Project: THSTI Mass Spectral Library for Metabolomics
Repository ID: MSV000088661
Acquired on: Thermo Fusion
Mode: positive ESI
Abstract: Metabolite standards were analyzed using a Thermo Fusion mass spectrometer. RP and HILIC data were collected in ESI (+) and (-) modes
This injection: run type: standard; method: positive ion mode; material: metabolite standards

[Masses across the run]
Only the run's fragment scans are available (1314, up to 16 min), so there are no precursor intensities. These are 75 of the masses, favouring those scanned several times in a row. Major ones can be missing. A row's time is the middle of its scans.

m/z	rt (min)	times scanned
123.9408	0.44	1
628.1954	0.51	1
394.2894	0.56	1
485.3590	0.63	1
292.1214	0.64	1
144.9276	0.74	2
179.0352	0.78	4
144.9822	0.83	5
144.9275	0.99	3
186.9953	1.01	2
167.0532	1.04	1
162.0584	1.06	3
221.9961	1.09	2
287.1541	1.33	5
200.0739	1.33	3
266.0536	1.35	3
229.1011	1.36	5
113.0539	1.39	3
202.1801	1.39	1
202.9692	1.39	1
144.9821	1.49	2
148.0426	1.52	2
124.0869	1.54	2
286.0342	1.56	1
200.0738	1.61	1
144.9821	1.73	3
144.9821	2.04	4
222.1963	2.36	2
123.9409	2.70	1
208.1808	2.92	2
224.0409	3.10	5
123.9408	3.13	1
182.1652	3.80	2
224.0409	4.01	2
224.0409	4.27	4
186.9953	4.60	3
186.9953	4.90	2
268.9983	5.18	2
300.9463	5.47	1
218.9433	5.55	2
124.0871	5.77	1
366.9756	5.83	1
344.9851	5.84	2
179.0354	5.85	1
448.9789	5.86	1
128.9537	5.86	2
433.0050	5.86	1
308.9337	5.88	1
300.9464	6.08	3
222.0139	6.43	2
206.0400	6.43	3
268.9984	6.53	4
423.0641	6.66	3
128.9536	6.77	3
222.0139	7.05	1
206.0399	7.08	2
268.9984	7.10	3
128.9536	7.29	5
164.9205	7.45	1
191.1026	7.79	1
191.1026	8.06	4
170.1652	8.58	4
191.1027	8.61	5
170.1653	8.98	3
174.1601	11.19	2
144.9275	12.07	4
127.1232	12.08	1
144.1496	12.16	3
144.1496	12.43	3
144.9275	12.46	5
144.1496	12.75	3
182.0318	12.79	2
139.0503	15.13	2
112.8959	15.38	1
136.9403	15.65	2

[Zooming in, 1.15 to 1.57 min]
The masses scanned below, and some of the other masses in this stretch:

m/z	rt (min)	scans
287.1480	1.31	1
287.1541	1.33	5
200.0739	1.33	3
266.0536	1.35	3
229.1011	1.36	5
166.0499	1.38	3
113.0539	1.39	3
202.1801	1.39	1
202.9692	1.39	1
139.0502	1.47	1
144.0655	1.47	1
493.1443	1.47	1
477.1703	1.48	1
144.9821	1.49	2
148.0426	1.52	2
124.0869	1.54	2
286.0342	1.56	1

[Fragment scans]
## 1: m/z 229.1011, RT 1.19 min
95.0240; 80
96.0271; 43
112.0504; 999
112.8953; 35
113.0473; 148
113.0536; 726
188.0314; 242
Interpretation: Low-mass fragments fit 95.0240 C4H3N2O+.

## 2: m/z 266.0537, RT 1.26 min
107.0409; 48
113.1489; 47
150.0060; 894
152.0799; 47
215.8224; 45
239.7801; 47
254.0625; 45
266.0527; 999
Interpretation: [M+K]+ of C9H13N3O4; a weak lead is Deoxycytidine, N=c1ccn(C2CC(O)C(CO)O2)c(O)n1 or something close to it.
Candidates for C9H13N3O4 [M+K]+, with the chance of each: 0.47 Deoxycytidine, N=c1ccn(C2CC(O)C(CO)O2)c(O)n1 | 0.53 not listed
Annotated peaks: 266.0527 C9H13KN3O4+ precursor | 150.0060 C4H5KN3O+

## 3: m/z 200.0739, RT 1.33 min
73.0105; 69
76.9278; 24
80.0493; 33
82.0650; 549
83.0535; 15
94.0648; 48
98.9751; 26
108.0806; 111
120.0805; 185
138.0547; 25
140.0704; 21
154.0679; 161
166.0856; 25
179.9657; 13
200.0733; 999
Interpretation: Ion C9H14NO2S+, likely [M+H]+ of C9H13NO2S; structure open.
Annotated peaks: 200.0733 C9H14NO2S+ precursor | 166.0856 C9H12NO2+ | 154.0679 C8H12NS+ | 138.0547 C7H8NO2+ | 120.0805 C8H10N+ | 108.0806 C7H10N+ | 94.0648 C6H8N+ | 82.0650 C5H8N+ | 80.0493 C5H6N+ | 73.0105 C3H5S+

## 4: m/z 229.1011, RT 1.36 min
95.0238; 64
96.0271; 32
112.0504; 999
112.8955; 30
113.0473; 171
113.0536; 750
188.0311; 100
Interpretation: Low-mass fragments fit 95.0238 C4H3N2O+.

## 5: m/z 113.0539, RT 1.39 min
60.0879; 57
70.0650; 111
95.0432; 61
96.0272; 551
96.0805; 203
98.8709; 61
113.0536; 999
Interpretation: Neutral losses: NH3 to 96.0272, H2O to 95.0432.

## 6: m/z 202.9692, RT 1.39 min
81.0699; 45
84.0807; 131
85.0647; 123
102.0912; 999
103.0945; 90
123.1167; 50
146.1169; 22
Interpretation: No annotation.

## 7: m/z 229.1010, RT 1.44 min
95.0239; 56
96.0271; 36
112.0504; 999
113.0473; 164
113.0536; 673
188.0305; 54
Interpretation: Low-mass fragments fit 95.0239 C4H3N2O+.

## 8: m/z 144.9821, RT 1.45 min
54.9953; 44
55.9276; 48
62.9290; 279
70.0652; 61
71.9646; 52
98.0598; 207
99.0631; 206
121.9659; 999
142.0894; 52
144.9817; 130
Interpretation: Reads as inorganic or metal-containing ion. A better scan would help confirm this.

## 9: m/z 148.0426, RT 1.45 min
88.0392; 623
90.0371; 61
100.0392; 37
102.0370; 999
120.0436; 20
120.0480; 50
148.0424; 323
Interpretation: The ion is C5H10NO2S+.
Candidates for C5H9NO2S [M+H]+, with the chance of each: 0.09 1,3-thiazinane-4-carboxylic acid, O=C(O)C1CCSCN1 | 0.03 O=C1SCCC1NCO (in silico) | 0.03 thiomorpholine-3-carboxylic acid, O=C(O)C1CSCCN1 | 0.85 not listed
Annotated peaks: 148.0424 C5H10NO2S+ precursor | 120.0480 C4H10NOS+ | 102.0370 C4H8NS+ | 90.0371 C3H8NS+ | 88.0392 C3H6NO2+

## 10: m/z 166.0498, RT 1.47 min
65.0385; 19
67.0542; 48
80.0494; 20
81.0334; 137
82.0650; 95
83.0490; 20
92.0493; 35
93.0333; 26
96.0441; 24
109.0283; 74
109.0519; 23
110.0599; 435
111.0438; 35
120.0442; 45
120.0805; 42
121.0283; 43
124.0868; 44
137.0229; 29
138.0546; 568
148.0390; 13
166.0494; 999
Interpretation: The ion is C8H8NO3+.
Annotated peaks: 166.0494 C8H8NO3+ precursor | 138.0546 C7H8NO2+ | 137.0229 C7H5O3+ | 121.0283 C7H5O2+ | 120.0442 C7H6NO+ | 111.0438 C6H7O2+ | 110.0599 C6H8NO+ | 109.0283 C6H5O2+ | 96.0441 C5H6NO+ | 93.0333 C6H5O+ | 92.0493 C6H6N+ | 82.0650 C5H8N+ | 81.0334 C5H5O+ | 67.0542 C5H7+

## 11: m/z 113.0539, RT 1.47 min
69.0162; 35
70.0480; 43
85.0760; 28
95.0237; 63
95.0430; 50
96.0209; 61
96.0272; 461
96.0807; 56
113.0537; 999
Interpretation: The ion is C4H6N3O+. What was isolated is the M+1 isotope of that ion.

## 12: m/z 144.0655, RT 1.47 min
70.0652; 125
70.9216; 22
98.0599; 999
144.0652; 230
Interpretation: Ion C6H10NO3+, likely [M+H]+ of C6H9NO3; structure open.
Annotated peaks: 144.0652 C6H10NO3+ precursor | 98.0599 C5H8NO+ | 70.0652 C4H8N+

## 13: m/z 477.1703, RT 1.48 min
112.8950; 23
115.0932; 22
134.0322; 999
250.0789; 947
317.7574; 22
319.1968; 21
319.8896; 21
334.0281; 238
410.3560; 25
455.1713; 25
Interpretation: No annotation.

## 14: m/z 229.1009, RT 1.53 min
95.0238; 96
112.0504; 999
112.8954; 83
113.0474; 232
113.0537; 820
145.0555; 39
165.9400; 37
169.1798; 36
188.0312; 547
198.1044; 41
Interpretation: Low-mass fragments fit 95.0238 C4H3N2O+.

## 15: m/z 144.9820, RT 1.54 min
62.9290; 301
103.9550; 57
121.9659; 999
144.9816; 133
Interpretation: Reads as inorganic or metal-containing ion.

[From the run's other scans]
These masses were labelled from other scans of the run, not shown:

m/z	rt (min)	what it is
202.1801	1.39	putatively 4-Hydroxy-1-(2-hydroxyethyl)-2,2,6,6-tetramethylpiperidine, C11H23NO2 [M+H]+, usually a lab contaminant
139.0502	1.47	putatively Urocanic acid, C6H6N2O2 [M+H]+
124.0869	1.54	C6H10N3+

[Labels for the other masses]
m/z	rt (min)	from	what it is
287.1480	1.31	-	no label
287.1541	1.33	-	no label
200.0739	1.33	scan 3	probably C9H13NO2S [M+H]+
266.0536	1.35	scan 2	tentatively Deoxycytidine or an isomer, C9H13N3O4 [M+K]+
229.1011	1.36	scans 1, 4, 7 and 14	no label
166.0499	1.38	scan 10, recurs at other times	C8H8NO3+ (perhaps background, or a peak's tail)
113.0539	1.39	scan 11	perhaps an isotope peak of C4H6N3O+
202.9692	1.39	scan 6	no label
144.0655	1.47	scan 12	probably C6H9NO3 [M+H]+
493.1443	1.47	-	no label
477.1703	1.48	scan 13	no label
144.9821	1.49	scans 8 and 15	probably an inorganic or metal-containing ion
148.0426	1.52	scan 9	C5H10NO2S+
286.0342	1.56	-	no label